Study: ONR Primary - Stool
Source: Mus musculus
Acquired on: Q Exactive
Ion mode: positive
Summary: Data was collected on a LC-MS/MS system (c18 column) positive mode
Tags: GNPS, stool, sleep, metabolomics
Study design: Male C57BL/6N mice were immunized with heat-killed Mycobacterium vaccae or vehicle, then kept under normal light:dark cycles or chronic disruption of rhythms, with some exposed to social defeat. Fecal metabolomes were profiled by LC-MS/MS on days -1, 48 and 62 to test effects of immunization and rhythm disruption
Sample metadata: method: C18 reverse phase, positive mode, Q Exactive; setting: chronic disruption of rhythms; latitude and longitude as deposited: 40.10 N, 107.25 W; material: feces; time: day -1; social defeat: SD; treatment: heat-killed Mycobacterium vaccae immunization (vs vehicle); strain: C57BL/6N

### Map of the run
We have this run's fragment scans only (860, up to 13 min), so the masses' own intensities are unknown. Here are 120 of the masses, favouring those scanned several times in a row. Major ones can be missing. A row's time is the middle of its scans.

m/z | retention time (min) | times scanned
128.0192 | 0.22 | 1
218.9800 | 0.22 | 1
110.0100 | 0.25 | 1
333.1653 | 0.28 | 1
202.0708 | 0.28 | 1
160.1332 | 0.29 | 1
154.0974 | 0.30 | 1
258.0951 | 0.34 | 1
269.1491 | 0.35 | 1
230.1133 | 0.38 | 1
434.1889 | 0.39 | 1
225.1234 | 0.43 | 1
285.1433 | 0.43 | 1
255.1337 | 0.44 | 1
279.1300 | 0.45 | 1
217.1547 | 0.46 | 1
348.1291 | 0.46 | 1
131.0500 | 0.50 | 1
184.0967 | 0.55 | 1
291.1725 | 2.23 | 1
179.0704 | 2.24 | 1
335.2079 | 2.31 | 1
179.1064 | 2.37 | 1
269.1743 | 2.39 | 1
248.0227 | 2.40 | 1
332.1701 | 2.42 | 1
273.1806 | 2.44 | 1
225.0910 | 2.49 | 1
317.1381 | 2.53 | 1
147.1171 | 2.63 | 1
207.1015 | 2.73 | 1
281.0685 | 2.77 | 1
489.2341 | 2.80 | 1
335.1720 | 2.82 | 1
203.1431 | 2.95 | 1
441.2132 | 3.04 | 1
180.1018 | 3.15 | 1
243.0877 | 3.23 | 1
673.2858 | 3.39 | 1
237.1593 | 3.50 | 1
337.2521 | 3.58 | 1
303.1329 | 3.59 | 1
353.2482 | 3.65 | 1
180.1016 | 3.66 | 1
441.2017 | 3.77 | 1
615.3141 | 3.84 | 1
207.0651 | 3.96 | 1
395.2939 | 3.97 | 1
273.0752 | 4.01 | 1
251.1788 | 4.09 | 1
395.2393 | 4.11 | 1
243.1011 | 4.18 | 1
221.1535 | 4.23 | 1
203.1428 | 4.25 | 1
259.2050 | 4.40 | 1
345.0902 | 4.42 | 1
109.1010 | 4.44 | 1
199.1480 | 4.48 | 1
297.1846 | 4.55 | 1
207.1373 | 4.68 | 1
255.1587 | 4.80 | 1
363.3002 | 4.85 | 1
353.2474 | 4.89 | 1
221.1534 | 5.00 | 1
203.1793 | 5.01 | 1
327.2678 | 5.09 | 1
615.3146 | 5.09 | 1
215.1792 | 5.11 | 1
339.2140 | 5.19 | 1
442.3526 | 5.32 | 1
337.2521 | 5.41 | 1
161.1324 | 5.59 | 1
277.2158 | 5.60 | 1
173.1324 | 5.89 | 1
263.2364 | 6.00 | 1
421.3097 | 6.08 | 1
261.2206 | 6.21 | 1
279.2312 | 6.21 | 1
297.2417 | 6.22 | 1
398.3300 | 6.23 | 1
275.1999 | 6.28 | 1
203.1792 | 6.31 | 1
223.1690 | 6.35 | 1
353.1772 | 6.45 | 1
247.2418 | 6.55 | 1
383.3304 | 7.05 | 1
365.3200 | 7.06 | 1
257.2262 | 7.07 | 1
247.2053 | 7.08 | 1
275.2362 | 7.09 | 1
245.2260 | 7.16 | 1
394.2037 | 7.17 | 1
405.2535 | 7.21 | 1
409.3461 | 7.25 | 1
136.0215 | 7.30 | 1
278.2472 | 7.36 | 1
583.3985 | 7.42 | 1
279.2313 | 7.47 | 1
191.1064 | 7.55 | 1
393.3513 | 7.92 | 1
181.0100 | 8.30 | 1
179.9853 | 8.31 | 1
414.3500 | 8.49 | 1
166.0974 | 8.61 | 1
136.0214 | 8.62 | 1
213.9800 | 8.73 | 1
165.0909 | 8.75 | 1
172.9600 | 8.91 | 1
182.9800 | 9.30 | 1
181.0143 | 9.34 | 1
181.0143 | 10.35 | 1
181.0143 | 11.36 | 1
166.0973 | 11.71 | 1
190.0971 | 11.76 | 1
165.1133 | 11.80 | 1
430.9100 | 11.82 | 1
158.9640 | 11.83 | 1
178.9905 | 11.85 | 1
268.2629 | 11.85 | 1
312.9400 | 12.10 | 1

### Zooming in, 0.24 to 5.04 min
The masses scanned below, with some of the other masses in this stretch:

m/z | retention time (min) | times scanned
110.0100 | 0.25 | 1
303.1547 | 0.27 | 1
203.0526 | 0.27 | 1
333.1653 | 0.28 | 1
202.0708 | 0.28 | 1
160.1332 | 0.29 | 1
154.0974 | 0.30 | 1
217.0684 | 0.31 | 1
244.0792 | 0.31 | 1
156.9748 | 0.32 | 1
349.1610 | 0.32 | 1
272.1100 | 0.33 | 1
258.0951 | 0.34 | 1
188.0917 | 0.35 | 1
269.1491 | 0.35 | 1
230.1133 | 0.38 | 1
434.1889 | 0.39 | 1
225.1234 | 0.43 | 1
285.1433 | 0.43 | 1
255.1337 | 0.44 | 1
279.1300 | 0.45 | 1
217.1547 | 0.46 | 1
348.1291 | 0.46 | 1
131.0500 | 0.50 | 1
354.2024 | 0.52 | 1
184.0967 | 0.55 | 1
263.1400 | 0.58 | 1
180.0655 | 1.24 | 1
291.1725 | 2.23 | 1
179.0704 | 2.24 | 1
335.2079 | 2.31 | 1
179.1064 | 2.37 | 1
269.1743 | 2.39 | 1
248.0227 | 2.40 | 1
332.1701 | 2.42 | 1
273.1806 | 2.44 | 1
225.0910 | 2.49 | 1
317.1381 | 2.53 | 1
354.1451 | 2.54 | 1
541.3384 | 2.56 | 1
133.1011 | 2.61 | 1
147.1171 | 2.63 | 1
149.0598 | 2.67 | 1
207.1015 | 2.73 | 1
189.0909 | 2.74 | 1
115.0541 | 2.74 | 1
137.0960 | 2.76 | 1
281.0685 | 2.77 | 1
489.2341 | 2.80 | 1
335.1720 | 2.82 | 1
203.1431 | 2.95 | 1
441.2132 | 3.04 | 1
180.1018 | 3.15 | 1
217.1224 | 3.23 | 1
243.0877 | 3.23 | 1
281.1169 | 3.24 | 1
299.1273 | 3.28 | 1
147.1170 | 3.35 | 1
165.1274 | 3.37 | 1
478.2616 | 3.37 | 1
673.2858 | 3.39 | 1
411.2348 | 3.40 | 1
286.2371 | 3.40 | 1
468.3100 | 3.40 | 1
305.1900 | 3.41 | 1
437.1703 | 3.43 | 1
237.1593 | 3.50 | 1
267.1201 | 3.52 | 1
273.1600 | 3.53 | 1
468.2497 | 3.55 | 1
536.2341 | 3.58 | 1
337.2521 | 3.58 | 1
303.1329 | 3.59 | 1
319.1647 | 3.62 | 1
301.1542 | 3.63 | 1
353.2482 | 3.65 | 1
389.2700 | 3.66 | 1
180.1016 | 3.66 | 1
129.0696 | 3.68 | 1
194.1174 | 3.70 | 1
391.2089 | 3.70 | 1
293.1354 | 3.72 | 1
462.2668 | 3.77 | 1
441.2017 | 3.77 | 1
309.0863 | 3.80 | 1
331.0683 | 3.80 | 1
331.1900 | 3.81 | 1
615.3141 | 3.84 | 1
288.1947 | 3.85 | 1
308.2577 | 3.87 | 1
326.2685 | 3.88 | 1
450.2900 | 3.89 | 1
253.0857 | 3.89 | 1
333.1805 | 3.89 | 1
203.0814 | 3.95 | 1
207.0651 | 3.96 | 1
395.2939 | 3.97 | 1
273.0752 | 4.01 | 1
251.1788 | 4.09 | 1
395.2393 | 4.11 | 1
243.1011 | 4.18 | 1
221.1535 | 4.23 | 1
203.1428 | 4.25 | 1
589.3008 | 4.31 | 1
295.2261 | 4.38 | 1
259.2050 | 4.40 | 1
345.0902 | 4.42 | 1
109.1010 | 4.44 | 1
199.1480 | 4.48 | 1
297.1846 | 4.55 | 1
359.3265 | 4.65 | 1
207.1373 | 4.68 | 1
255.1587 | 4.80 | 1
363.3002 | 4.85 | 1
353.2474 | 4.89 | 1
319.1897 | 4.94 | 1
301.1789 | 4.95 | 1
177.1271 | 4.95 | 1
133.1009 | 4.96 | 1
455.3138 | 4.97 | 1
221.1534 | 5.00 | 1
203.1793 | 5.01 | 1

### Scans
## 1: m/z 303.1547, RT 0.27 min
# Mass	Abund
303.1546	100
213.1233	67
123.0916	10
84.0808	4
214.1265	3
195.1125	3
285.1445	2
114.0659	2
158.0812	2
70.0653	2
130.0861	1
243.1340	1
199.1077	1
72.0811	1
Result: Best ion formula, uncertain: C13H23N2O6+. This scan alone may not settle the call.
Peak formulas, by exact mass: 303.1546: precursor; 213.1233: C10H17N2O3+; 123.0916: C7H11N2+; 84.0808: C5H10N+
Structure candidates for C13H22N2O6 [M+H]+, most likely first: Palythinol, COC1=C(NC(C)CO)CC(O)(CO)CC1=NCC(=O)O (0.10); COC1=C(NCCO)CC(O)(CO)CC1=[N+](C)CC(=O)[O-] (0.04); other (0.86)

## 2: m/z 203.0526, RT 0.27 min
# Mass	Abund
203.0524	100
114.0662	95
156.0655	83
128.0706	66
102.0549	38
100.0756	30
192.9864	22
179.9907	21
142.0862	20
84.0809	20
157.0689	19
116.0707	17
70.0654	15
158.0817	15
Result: No formula scored well. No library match.

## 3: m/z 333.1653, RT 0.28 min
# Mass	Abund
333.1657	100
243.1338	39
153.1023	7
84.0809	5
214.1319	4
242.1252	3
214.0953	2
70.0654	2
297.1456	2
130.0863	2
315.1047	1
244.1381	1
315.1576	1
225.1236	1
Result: C14H25N2O7+; most likely C14H24N2O7 as [M+H]+. No structure assigned. This scan alone may not settle the call.
Peak formulas, by exact mass: 333.1657: precursor; 297.1456: C14H21N2O5+; 243.1338: C11H19N2O4+; 153.1023: C8H13N2O+; 130.0863: C6H12NO2+; 84.0809: C5H10N+; 70.0654: C4H8N+

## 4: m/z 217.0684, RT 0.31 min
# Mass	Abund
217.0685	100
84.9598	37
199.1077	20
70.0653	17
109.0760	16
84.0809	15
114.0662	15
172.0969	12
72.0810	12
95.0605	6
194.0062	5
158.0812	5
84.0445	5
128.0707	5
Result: Fragments with one fitting formula: 114.0662 C4H8N3O+, 109.0760 C6H9N2+, 95.0605 C5H7N2+, 84.0445 C4H6NO+, 70.0653 C4H8N+. Possible markers: 70.0653 (proline immonium). No formula scored well. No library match.

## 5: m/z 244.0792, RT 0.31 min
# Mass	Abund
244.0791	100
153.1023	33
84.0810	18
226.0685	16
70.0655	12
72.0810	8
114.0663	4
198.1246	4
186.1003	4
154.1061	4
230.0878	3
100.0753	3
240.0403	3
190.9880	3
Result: C8H15NNaO6+; most likely C8H15NO6 as [M+Na]+. No structure assigned. Likely class: Organooxygen compounds.
Peak formulas, by exact mass: 244.0791: precursor; 226.0685: C8H13NNaO5+; 100.0753: C5H10NO+; 84.0810: C5H10N+; 72.0810: C4H10N+; 70.0655: C4H8N+
Structure candidates for C8H15NO6 [M+Na]+, most likely first: N-acetylglucosamine, CC(=O)NC1C(O)OC(CO)C(O)C1O (0.18); N-Acetyl-D-Mannosamine, CC(=O)NC(C=O)C(O)C(O)C(O)CO (0.04); other (0.78)

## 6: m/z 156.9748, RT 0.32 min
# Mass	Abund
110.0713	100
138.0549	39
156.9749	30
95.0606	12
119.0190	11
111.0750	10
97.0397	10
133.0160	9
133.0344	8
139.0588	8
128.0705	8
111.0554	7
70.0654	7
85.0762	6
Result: No formula scored well. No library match.

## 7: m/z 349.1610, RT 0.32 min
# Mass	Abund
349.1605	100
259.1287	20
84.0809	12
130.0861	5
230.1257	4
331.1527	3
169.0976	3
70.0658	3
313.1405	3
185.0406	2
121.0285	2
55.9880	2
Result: Neutral losses: 2 H2O to 313.1405, C6H12O6 to 169.0976. Fragments with one fitting formula: 169.0976 C8H13N2O2+, 130.0861 C6H12NO2+, 84.0809 C5H10N+, 70.0658 C4H8N+. Possible markers: 84.0809 (lysine or pipecolate immonium). Ranked ion formulas (unconfirmed): C14H25N2O8+ 0.50; C15H21N6O4+ 0.24. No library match.

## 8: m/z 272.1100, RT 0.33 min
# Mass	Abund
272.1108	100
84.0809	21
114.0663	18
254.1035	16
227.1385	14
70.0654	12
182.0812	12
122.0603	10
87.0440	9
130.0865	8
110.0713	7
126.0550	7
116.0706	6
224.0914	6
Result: C10H19NNaO6+; most likely C10H19NO6 as [M+Na]+. No structure assigned. This scan alone may not settle the call.
Peak formulas, by exact mass: 272.1108: precursor; 182.0812: C9H12NO3+; 130.0865: C6H12NO2+; 126.0550: C6H8NO2+; 122.0603: C7H8NO+; 116.0706: C5H10NO2+; 87.0440: C4H7O2+; 84.0809: C5H10N+; 70.0654: C4H8N+

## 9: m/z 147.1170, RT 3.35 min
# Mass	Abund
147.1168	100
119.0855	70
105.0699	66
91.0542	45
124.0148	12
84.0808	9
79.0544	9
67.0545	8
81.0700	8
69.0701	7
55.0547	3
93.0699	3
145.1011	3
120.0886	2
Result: Neutral losses: C2H4 to 119.0855, C3H6 to 105.0699, C4H8 to 91.0542, C5H8 to 79.0544. Fragments with one fitting formula: 119.0855 C9H11+, 105.0699 C8H9+, 91.0542 C7H7+, 81.0700 C6H9+, 79.0544 C6H7+, 69.0701 C5H9+, 67.0545 C5H7+. Possible markers: 91.0542 (benzyl or tropylium). No formula scored well. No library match.

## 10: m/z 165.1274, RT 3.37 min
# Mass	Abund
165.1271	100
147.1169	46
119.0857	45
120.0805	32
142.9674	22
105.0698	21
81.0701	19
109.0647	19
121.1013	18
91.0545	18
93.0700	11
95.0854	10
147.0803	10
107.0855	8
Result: Neutral losses: H2O to 147.1169, C2H6O to 119.0857, C4H8 to 109.0647. Fragments with one fitting formula: 147.1169 C11H15+, 121.1013 C9H13+, 120.0805 C8H10N+, 119.0857 C9H11+, 109.0647 C7H9O+, 107.0855 C8H11+, 105.0698 C8H9+, 95.0854 C7H11+, 93.0700 C7H9+, 91.0545 C7H7+, 81.0701 C6H9+. Possible markers: 120.0805 (phenylalanine immonium), 91.0545 (benzyl or tropylium). No formula scored well. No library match.

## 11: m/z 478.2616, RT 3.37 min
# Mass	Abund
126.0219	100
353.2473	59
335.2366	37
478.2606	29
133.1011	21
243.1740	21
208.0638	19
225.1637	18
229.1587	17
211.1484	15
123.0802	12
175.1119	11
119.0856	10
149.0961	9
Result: C26H40NO5S+; most likely C26H43NO7S as [M+H-2H2O]+. No structure assigned. Likely class: Steroids and steroid derivatives.
Peak formulas, by exact mass: 478.2606: precursor; 353.2473: C24H33O2+; 335.2366: C24H31O+; 243.1740: C17H23O+; 229.1587: C16H21O+; 225.1637: C17H21+; 211.1484: C16H19+; 208.0638: C7H14NO4S+; 175.1119: C12H15O+; 149.0961: C10H13O+; 133.1011: C10H13+; 126.0219: C2H8NO3S+; 123.0802: C8H11O+; 119.0856: C9H11+
Structure candidates, most likely first: CC(CCC(=O)NCCS(=O)(=O)O)C1CCC2C3C=CC4CC(=O)CCC4(C)C3CC(O)C12C as [M+H-H2O]+ (in silico) (0.07); CC(CCC(=O)NCCS(=O)(=O)O)C1CCC2=C3CCC4CC(=O)CCC4(C)C3C=CC21C as [M+H]+ (in silico) (0.04); other (0.89)

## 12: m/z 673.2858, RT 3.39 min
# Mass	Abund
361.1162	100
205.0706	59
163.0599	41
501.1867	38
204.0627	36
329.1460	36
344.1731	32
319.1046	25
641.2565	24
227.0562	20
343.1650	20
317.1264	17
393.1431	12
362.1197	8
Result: Best ion formula, uncertain: C34H42N4NaO9+. Another ion of the same compound would help confirm this.
Peak formulas, by exact mass: 641.2565: C33H38N4NaO8+; 361.1162: C19H18N2NaO4+; 344.1731: C20H23N3NaO+; 343.1650: C19H23N2O4+; 317.1264: C18H18N2NaO2+; 227.0562: C11H7N4O2+; 204.0627: C9H11NNaO3+

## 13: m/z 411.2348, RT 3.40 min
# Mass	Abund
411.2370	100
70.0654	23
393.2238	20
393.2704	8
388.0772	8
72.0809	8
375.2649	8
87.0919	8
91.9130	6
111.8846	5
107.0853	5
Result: Neutral losses: H2O to 393.2238. Fragments with one fitting formula: 107.0853 C8H11+, 87.0919 C4H11N2+, 72.0809 C4H10N+, 70.0654 C4H8N+. Possible markers: 70.0654 (proline immonium). No formula scored well. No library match.

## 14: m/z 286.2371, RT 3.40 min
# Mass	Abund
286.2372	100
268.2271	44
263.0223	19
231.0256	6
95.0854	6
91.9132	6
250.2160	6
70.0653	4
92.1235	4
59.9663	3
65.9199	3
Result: Best ion formula, uncertain: C16H32NO3+.
Peak formulas, by exact mass: 286.2372: precursor; 268.2271: C16H30NO2+; 250.2160: C16H28NO+; 95.0854: C7H11+; 70.0653: C4H8N+
Structure candidates for C16H31NO3 [M+H]+, most likely first: CC(C)CCC(O)C=C(CCCO)C(=O)NCC(C)C (0.09); CC(C)NCC(O)CC1(O)CC2CC(OC2(C)C)C1C (0.06); 5-(3-hydroxy-1-methyl-6-pentylpiperidin-2-yl)pentanoic acid, CCCCCC1CCC(O)C(CCCCC(=O)O)N1C (0.04); other (0.81)

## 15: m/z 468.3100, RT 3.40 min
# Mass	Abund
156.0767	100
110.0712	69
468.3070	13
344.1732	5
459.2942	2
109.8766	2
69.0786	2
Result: Fragments with one fitting formula: 156.0767 C6H10N3O2+, 110.0712 C5H8N3+. Possible markers: 110.0712 (histidine immonium). No formula scored well. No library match.

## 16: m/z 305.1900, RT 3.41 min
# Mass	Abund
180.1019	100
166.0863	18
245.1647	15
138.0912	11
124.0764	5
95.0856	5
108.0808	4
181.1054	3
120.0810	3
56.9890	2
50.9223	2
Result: No formula scored well. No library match.

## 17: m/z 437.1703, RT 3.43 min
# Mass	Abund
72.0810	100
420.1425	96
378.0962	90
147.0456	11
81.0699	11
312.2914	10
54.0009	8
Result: Best ion formula, uncertain: C24H25N2O6+.
Peak formulas, by exact mass: 420.1425: C24H22NO6+; 378.0962: C21H16NO6+; 81.0699: C6H9+; 72.0810: C4H10N+

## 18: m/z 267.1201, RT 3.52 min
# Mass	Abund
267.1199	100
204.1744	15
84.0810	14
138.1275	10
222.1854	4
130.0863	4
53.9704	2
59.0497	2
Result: Fragments with one fitting formula: 130.0863 C6H12NO2+, 84.0810 C5H10N+, 59.0497 C3H7O+. Possible markers: 84.0810 (lysine or pipecolate immonium). No formula scored well. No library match.

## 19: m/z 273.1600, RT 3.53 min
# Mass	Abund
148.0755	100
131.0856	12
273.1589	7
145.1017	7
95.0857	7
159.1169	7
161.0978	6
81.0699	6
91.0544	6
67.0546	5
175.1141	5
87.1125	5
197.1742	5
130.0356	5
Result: Best ion formula, uncertain: C16H21N2O2+. This scan alone may not settle the call.
Peak formulas, by exact mass: 273.1589: precursor; 159.1169: C12H15+; 148.0755: C9H10NO+; 145.1017: C11H13+; 131.0856: C10H11+; 95.0857: C7H11+; 91.0544: C7H7+; 81.0699: C6H9+; 67.0546: C5H7+

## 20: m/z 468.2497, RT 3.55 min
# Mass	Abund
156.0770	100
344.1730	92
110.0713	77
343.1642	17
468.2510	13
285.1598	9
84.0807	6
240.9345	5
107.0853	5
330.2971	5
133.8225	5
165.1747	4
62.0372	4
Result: Fragments with one fitting formula: 110.0713 C5H8N3+, 107.0853 C8H11+, 84.0807 C5H10N+. Possible markers: 110.0713 (histidine immonium). Ranked ion formulas (unconfirmed): C26H34N3O5+ 0.19. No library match.

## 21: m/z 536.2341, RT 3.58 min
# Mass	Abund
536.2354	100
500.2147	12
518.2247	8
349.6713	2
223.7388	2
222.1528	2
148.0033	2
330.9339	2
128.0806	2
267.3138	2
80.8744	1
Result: Best ion formula, uncertain: C24H34N5O9+.
Peak formulas, by exact mass: 536.2354: precursor; 518.2247: C24H32N5O8+; 500.2147: C24H30N5O7+
Structure candidates for C24H33N5O9 [M+H]+, most likely first: Cc1cc2nc3c(=O)[nH]c(=O)nc-3n(CCCCCCC(=O)O)c2cc1NCC(O)C(O)C(O)C(O)CO (0.22); Cc1cc2nc3c(=O)n(CCCCCCC(=O)O)c(=O)[nH]c3nc2cc1NCC(O)C(O)C(O)C(O)CO (0.05); other (0.73)

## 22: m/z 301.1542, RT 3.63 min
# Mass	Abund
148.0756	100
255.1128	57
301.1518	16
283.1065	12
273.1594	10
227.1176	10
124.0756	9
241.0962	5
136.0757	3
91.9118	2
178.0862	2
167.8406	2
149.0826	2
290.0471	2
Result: Ion formula C17H21N2O3+; adduct and structure open. This scan alone may not settle the call.
Peak formulas, by exact mass: 301.1518: precursor; 273.1594: C16H21N2O2+; 255.1128: C15H15N2O2+; 241.0962: C14H13N2O2+; 227.1176: C14H15N2O+; 148.0756: C9H10NO+; 124.0756: C7H10NO+

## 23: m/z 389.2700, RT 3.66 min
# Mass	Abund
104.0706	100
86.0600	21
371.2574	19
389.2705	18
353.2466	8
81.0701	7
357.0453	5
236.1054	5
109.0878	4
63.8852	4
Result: Best ion formula, uncertain: C24H37O4+. This scan alone may not settle the call. Some main peaks are unassigned, so the spectrum may be mixed.

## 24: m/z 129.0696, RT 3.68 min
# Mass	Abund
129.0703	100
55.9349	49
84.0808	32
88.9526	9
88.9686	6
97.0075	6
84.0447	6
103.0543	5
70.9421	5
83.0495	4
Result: Fragments with one fitting formula: 103.0543 C8H7+. No formula scored well. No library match.

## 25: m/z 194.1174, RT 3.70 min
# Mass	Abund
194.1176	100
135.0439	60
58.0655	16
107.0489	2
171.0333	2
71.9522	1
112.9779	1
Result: Tentatively (4-carboxyphenyl)methyl-trimethylazanium, C[N+](C)(C)Cc1ccc(C(=O)O)cc1 (C11H16NO2, [M]+).
Peak formulas, by exact mass: 194.1176: precursor; 135.0439: C8H7O2+; 58.0655: C3H8N+
Structure candidates for C11H16NO2 [M]+, most likely first: (4-carboxyphenyl)methyl-trimethylazanium, C[N+](C)(C)Cc1ccc(C(=O)O)cc1 (0.58); (3-carboxyphenyl)methyl-trimethylazanium, C[N+](C)(C)Cc1cccc(C(=O)O)c1 (0.06); other (0.36)

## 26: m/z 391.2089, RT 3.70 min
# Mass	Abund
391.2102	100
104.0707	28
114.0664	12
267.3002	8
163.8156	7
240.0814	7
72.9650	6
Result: Best ion formula, uncertain: C20H32NaO6+. This scan alone may not settle the call.

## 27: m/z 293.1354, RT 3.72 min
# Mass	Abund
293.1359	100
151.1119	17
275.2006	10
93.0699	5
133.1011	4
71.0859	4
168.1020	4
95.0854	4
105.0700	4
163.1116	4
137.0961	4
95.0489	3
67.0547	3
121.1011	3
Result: Best ion formula, uncertain: C14H22NaO5+. This scan alone may not settle the call.
Peak formulas, by exact mass: 293.1359: precursor; 163.1116: C11H15O+; 151.1119: C10H15O+; 137.0961: C9H13O+; 133.1011: C10H13+; 121.1011: C9H13+; 105.0700: C8H9+; 95.0854: C7H11+; 95.0489: C6H7O+; 93.0699: C7H9+; 71.0859: C5H11+; 67.0547: C5H7+

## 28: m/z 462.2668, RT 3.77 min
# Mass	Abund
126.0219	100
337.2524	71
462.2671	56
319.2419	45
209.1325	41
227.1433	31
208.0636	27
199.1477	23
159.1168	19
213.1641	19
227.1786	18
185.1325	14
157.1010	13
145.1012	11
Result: Best ion formula, uncertain: C26H40NO4S+.
Peak formulas, by exact mass: 462.2671: precursor; 337.2524: C24H33O+; 319.2419: C24H31+; 227.1786: C17H23+; 227.1433: C16H19O+; 213.1641: C16H21+; 209.1325: C16H17+; 208.0636: C7H14NO4S+; 199.1477: C15H19+; 185.1325: C14H17+; 159.1168: C12H15+; 157.1010: C12H13+; 145.1012: C11H13+; 126.0219: C2H8NO3S+

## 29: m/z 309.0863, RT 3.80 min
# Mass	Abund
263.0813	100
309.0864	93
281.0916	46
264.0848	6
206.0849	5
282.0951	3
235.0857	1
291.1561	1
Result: [M+H]+ of C17H12N2O4, probably Flazin, O=C(O)c1cc2c([nH]c3ccccc32)c(-c2ccc(CO)o2)n1.
Peak formulas, by exact mass: 309.0864: precursor; 281.0916: C16H13N2O3+; 263.0813: C16H11N2O2+
Structure candidates for C17H12N2O4 [M+H]+, most likely first: Flazin, O=C(O)c1cc2c([nH]c3ccccc32)c(-c2ccc(CO)o2)n1 (0.75); other (0.25)

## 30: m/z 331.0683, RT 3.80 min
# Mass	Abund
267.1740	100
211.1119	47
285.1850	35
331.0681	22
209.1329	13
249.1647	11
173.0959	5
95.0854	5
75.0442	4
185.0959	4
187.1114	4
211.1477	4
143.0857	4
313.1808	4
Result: Comes out with scan 29, and the two masses fit one molecule, C17H12N2O4, as [M+H]+ there and [M+Na]+ here. The ion is then C17H12N2NaO4+.

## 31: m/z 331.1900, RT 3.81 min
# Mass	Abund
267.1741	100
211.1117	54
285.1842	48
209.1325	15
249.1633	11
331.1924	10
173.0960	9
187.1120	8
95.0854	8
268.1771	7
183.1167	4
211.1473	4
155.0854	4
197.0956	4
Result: [M+H]+ of C20H26O4; a weak lead is 15-Hydroxy-7-oxodehydroabietic acid, CC(C)(O)c1ccc2c(c1)C(=O)CC1C(C)(C(=O)O)CCCC21C or something close to it. Likely class: Prenol lipids.
Peak formulas, by exact mass: 331.1924: precursor; 285.1842: C19H25O2+; 267.1741: C19H23O+; 249.1633: C19H21+; 211.1117: C15H15O+; 209.1325: C16H17+; 187.1120: C13H15O+; 173.0960: C12H13O+; 95.0854: C7H11+
Structure candidates for C20H26O4 [M+H]+, most likely first: 15-Hydroxy-7-oxodehydroabietic acid, CC(C)(O)c1ccc2c(c1)C(=O)CC1C(C)(C(=O)O)CCCC21C (0.24); C=C(CO)c1ccc2c(c1)C(O)CC1C(C)(C(=O)O)CCCC21C (0.12); other (0.64)

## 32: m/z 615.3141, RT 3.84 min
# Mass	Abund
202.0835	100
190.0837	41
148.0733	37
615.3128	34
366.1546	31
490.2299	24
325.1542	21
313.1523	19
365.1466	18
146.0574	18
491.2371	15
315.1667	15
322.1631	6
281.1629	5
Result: Tentatively Urobilinogen, CCC1=C(C)C(Cc2[nH]c(Cc3[nH]c(CC4NC(=O)C(C)=C4CC)c(C)c3CCC(=O)O)c(CCC(=O)O)c2C)NC1=O (C33H44N4O6, [M+Na]+). Likely class: Tetrapyrroles and derivatives.
Peak formulas, by exact mass: 615.3128: precursor; 491.2371: C26H34N3NaO5+•; 490.2299: C26H33N3NaO5+; 325.1542: C19H21N2O3+; 322.1631: C15H25NNaO5+; 313.1523: C16H22N2NaO3+; 281.1629: C16H22N2NaO+; 202.0835: C10H13NNaO2+; 190.0837: C9H13NNaO2+; 148.0733: C7H11NNaO+; 146.0574: C7H9NNaO+
Structure candidates for C33H44N4O6 [M+Na]+, most likely first: Urobilinogen, CCC1=C(C)C(Cc2[nH]c(Cc3[nH]c(CC4NC(=O)C(C)=C4CC)c(C)c3CCC(=O)O)c(CCC(=O)O)c2C)NC1=O (0.63); CCC1=C(C)C(Cc2[nH]c(Cc3[nH]c(CC4NC(=O)C(CC)=C4C)c(C)c3CCC(=O)O)c(CCC(=O)O)c2C)NC1=O (0.04); other (0.33)

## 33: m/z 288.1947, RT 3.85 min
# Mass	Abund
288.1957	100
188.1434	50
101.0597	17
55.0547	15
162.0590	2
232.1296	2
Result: Ranked ion formulas (unconfirmed): C18H26NO2+ 0.56. The first would be C18H25NO2 as [M+H]+. If C18H26NO2+: assigned ions: 188.1434 C13H18N+, 101.0597 C5H9O2+, 55.0547 C4H7+. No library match.

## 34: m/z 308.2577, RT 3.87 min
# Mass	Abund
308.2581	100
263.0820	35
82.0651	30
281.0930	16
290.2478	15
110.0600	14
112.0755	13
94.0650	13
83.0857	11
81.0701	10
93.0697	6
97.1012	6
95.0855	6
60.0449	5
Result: Ion formula C19H34NO2+; adduct and structure open. This scan alone may not settle the call.
Peak formulas, by exact mass: 308.2581: precursor; 290.2478: C19H32NO+; 112.0755: C6H10NO+; 110.0600: C6H8NO+; 97.1012: C7H13+; 95.0855: C7H11+; 94.0650: C6H8N+; 93.0697: C7H9+; 83.0857: C6H11+; 82.0651: C5H8N+; 81.0701: C6H9+; 60.0449: C2H6NO+
Structure candidates for C19H33NO2 [M+H]+, most likely first: CCC=C(C)C(O)CC(C)C=C1CN2CCCC2C(C)(O)C1 (0.13); 3-methyl-4-tridecyl-1H-pyrrole-2-carboxylic acid, CCCCCCCCCCCCCc1c[nH]c(C(=O)O)c1C (0.07); COC(C(C)C(C)C(O)C1=CCC(C)C=C1)C1CCCN1C (0.06); other (0.74)

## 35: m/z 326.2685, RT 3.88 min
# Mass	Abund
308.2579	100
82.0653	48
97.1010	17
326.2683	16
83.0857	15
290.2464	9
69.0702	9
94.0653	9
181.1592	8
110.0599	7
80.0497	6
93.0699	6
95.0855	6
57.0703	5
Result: A weak lead: SPB 19:3;O3, C19H35NO3, [M+H]+.
Peak formulas, by exact mass: 326.2683: precursor; 308.2579: C19H34NO2+; 181.1592: C12H21O+; 110.0599: C6H8NO+; 97.1010: C7H13+; 95.0855: C7H11+; 94.0653: C6H8N+; 93.0699: C7H9+; 83.0857: C6H11+; 82.0653: C5H8N+; 80.0497: C5H6N+; 69.0702: C5H9+; 57.0703: C4H9+

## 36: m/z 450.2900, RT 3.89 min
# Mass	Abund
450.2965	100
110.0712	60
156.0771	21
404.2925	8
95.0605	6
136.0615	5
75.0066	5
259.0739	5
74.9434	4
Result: Fragments with one fitting formula: 110.0712 C5H8N3+, 95.0605 C5H7N2+. Possible markers: 110.0712 (histidine immonium). No formula scored well. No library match.

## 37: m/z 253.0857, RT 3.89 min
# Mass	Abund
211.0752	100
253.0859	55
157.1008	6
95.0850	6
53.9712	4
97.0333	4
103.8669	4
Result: Best ion formula, uncertain: C16H13O3+.
Peak formulas, by exact mass: 253.0859: precursor; 211.0752: C14H11O2+
Structure candidates, most likely first: (9-oxo-10H-anthracen-2-yl) acetate, CC(=O)Oc1ccc2c(c1)C(=O)c1ccccc1C2 as [M+H]+ (0.11); (4-acetyloxy-3-phenylphenyl) acetate, CC(=O)Oc1ccc(OC(C)=O)c(-c2ccccc2)c1 as [M+H-H2O]+ (0.04); 1-(7-acetyldibenzofuran-3-yl)ethanone, CC(=O)c1ccc2c(c1)oc1cc(C(C)=O)ccc12 as [M+H]+ (0.03); other (0.82)

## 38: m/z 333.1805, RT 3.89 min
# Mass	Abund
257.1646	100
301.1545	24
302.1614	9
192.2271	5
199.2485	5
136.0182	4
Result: Best ion formula, uncertain: C18H25N2O4+.
Peak formulas, by exact mass: 301.1545: C17H21N2O3+; 257.1646: C16H21N2O+

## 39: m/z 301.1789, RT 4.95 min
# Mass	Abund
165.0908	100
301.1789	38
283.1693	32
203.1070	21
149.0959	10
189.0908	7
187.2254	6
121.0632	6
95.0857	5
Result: Ion formula C19H25O3+; adduct and structure open. Another ion of the same compound would help confirm this.
Peak formulas, by exact mass: 301.1789: precursor; 283.1693: C19H23O2+; 203.1070: C13H15O2+; 189.0908: C12H13O2+; 165.0908: C10H13O2+; 149.0959: C10H13O+; 95.0857: C7H11+

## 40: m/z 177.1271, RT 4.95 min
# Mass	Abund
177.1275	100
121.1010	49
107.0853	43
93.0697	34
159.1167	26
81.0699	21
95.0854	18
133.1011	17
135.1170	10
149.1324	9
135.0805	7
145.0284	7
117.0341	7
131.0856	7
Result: Ion formula C12H17O+; adduct and structure open.
Peak formulas, by exact mass: 177.1275: precursor; 159.1167: C12H15+; 149.1324: C11H17+; 135.1170: C10H15+; 135.0805: C9H11O+; 133.1011: C10H13+; 131.0856: C10H11+; 121.1010: C9H13+; 107.0853: C8H11+; 95.0854: C7H11+; 93.0697: C7H9+; 81.0699: C6H9+

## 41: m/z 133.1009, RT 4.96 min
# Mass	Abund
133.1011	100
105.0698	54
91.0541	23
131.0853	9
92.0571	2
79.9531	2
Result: Ion formula C10H13+; adduct and structure open.
Peak formulas, by exact mass: 133.1011: precursor; 105.0698: C8H9+; 91.0541: C7H7+

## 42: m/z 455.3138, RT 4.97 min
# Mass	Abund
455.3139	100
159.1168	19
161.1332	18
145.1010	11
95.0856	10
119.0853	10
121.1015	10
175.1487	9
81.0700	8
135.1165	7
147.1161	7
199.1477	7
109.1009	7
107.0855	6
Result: Best ion formula, uncertain: C29H43O4+. Another ion of the same compound would help confirm this.
Peak formulas, by exact mass: 455.3139: precursor; 199.1477: C15H19+; 175.1487: C13H19+; 161.1332: C12H17+; 159.1168: C12H15+; 147.1161: C11H15+; 145.1010: C11H13+; 135.1165: C10H15+; 121.1015: C9H13+; 119.0853: C9H11+; 109.1009: C8H13+; 107.0855: C8H11+; 95.0856: C7H11+; 81.0700: C6H9+

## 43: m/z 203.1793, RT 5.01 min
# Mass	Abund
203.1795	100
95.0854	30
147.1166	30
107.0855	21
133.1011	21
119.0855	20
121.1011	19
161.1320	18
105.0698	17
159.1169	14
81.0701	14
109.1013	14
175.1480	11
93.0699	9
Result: Ion formula C15H23+; adduct and structure open.
Peak formulas, by exact mass: 203.1795: precursor; 175.1480: C13H19+; 161.1320: C12H17+; 159.1169: C12H15+; 147.1166: C11H15+; 133.1011: C10H13+; 121.1011: C9H13+; 119.0855: C9H11+; 109.1013: C8H13+; 107.0855: C8H11+; 105.0698: C8H9+; 95.0854: C7H11+; 93.0699: C7H9+; 81.0701: C6H9+

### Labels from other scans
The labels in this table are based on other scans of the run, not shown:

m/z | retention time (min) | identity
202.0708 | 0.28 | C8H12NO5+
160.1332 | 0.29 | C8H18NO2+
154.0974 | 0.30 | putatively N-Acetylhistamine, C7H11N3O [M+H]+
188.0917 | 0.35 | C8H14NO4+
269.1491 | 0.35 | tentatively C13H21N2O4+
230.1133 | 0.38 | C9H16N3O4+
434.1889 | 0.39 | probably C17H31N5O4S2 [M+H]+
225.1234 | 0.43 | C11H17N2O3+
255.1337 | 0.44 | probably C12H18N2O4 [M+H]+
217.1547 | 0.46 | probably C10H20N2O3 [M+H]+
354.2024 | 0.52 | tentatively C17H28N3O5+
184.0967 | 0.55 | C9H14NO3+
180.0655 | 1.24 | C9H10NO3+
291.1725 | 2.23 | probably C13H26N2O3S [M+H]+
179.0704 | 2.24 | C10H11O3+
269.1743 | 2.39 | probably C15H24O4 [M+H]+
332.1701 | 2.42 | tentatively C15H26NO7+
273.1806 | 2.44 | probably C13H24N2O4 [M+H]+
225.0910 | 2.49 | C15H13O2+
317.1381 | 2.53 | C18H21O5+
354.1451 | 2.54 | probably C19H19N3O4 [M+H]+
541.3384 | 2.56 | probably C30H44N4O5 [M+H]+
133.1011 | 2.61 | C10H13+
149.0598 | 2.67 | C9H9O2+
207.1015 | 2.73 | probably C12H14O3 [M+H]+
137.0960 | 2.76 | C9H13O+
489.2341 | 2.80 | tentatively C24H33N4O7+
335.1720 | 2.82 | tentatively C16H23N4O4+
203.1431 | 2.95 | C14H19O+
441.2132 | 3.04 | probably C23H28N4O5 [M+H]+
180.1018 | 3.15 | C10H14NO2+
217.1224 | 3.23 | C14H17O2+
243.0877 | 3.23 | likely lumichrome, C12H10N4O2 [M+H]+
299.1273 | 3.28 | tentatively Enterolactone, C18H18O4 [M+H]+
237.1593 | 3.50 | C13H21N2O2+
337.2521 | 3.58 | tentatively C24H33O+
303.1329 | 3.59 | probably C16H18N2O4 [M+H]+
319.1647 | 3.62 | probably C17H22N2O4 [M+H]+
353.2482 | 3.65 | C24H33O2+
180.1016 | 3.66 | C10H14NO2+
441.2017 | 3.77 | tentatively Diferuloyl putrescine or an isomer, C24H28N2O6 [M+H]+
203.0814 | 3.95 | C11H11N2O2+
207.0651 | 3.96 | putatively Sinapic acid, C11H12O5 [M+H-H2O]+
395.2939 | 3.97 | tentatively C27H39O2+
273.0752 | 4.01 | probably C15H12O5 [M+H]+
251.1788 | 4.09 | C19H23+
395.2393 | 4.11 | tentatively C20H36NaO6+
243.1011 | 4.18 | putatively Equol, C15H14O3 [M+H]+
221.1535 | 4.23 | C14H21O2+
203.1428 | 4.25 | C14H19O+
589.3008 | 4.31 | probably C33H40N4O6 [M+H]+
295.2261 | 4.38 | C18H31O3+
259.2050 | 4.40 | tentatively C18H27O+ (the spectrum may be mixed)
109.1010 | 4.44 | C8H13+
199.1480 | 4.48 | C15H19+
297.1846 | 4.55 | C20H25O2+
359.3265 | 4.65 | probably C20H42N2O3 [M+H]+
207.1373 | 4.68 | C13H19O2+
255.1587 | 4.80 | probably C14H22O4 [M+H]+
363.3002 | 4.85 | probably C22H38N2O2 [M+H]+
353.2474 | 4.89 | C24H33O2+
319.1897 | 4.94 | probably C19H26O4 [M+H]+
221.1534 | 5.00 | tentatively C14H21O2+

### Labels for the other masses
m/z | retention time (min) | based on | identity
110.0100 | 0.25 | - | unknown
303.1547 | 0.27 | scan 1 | tentatively C13H23N2O6+
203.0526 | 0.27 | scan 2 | unknown
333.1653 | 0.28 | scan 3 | probably C14H24N2O7 [M+H]+
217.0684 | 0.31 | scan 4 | unknown
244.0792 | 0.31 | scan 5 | probably C8H15NO6 [M+Na]+
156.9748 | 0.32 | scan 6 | unknown
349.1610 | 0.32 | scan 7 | unknown
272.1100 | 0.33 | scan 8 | probably C10H19NO6 [M+Na]+
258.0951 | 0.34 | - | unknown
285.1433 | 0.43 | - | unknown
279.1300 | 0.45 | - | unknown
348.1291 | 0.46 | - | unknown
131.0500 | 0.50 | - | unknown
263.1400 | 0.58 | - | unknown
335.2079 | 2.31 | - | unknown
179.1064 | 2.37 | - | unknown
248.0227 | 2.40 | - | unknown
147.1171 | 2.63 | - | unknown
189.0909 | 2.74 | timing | probably [M+H-H2O]+ of the molecule that gives 207.1015 (C12H14O3)
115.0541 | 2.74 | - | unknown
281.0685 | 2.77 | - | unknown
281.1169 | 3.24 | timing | probably [M+H-H2O]+ of the molecule that gives 299.1273 (tentatively Enterolactone)
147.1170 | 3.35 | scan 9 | unknown
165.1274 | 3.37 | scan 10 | unknown
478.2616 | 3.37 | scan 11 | probably C26H43NO7S [M+H-2H2O]+
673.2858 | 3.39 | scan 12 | tentatively C34H42N4NaO9+
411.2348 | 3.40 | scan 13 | unknown
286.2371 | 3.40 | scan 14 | tentatively C16H32NO3+
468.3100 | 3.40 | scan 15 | unknown
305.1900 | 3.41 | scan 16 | unknown
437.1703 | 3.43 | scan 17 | tentatively C24H25N2O6+
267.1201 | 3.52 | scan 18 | unknown
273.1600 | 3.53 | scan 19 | tentatively C16H21N2O2+
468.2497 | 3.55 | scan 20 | unknown
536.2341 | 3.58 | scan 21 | tentatively C24H34N5O9+
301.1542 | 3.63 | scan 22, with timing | probably [M+H-H2O]+ of the molecule that gives 319.1647 (C17H22N2O4)
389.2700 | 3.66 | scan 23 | tentatively C24H37O4+ (the spectrum may be mixed)
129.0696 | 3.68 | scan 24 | unknown
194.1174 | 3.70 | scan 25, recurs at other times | tentatively (4-carboxyphenyl)methyl-trimethylazanium, C11H16NO2 [M]+, usually a lab contaminant (perhaps background, or a peak's tail)
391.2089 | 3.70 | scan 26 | tentatively C20H32NaO6+
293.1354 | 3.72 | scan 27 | tentatively C14H22NaO5+
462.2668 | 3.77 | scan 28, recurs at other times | tentatively C26H40NO4S+ (perhaps background, or a peak's tail)
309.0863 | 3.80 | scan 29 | likely Flazin, C17H12N2O4 [M+H]+
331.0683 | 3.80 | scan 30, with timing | probably [M+Na]+ of the molecule that gives 309.0863 (likely Flazin)
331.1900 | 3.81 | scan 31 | tentatively 15-Hydroxy-7-oxodehydroabietic acid or an isomer, C20H26O4 [M+H]+
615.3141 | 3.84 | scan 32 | tentatively Urobilinogen, C33H44N4O6 [M+Na]+
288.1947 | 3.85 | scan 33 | unknown
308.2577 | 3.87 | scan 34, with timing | probably [M+H-H2O]+ of the molecule that gives 326.2685 (tentatively SPB 19:3;O3)
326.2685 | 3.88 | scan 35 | tentatively SPB 19:3;O3, C19H35NO3 [M+H]+
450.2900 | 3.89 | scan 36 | unknown
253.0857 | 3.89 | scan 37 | tentatively C16H13O3+
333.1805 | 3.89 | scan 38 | tentatively C18H25N2O4+
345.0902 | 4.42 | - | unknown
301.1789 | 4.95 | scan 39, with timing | probably [M+H-H2O]+ of the molecule that gives 319.1897 (C19H26O4)
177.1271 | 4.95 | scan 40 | C12H17O+
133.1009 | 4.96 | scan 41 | C10H13+
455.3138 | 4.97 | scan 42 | tentatively C29H43O4+
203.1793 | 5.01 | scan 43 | C15H23+

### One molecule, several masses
- At 2.73 min, 2 masses probably come from one molecule, C12H14O3: 207.1015 [M+H]+ and 189.0909 [M+H-H2O]+.
- At 3.28 min, 2 masses probably come from one molecule, tentatively Enterolactone (C18H18O4): 299.1273 [M+H]+ and 281.1169 [M+H-H2O]+.
- At 3.62 min, 2 masses probably come from one molecule, C17H22N2O4: 319.1647 [M+H]+ and 301.1542 [M+H-H2O]+.
- At 3.80 min, 2 masses probably come from one molecule, likely Flazin (C17H12N2O4): 309.0863 [M+H]+ and 331.0683 [M+Na]+.
- At 3.88 min, 2 masses probably come from one molecule, tentatively SPB 19:3;O3 (C19H35NO3): 326.2685 [M+H]+ and 308.2577 [M+H-H2O]+.
- At 4.94 min, 2 masses probably come from one molecule, C19H26O4: 319.1897 [M+H]+ and 301.1789 [M+H-H2O]+.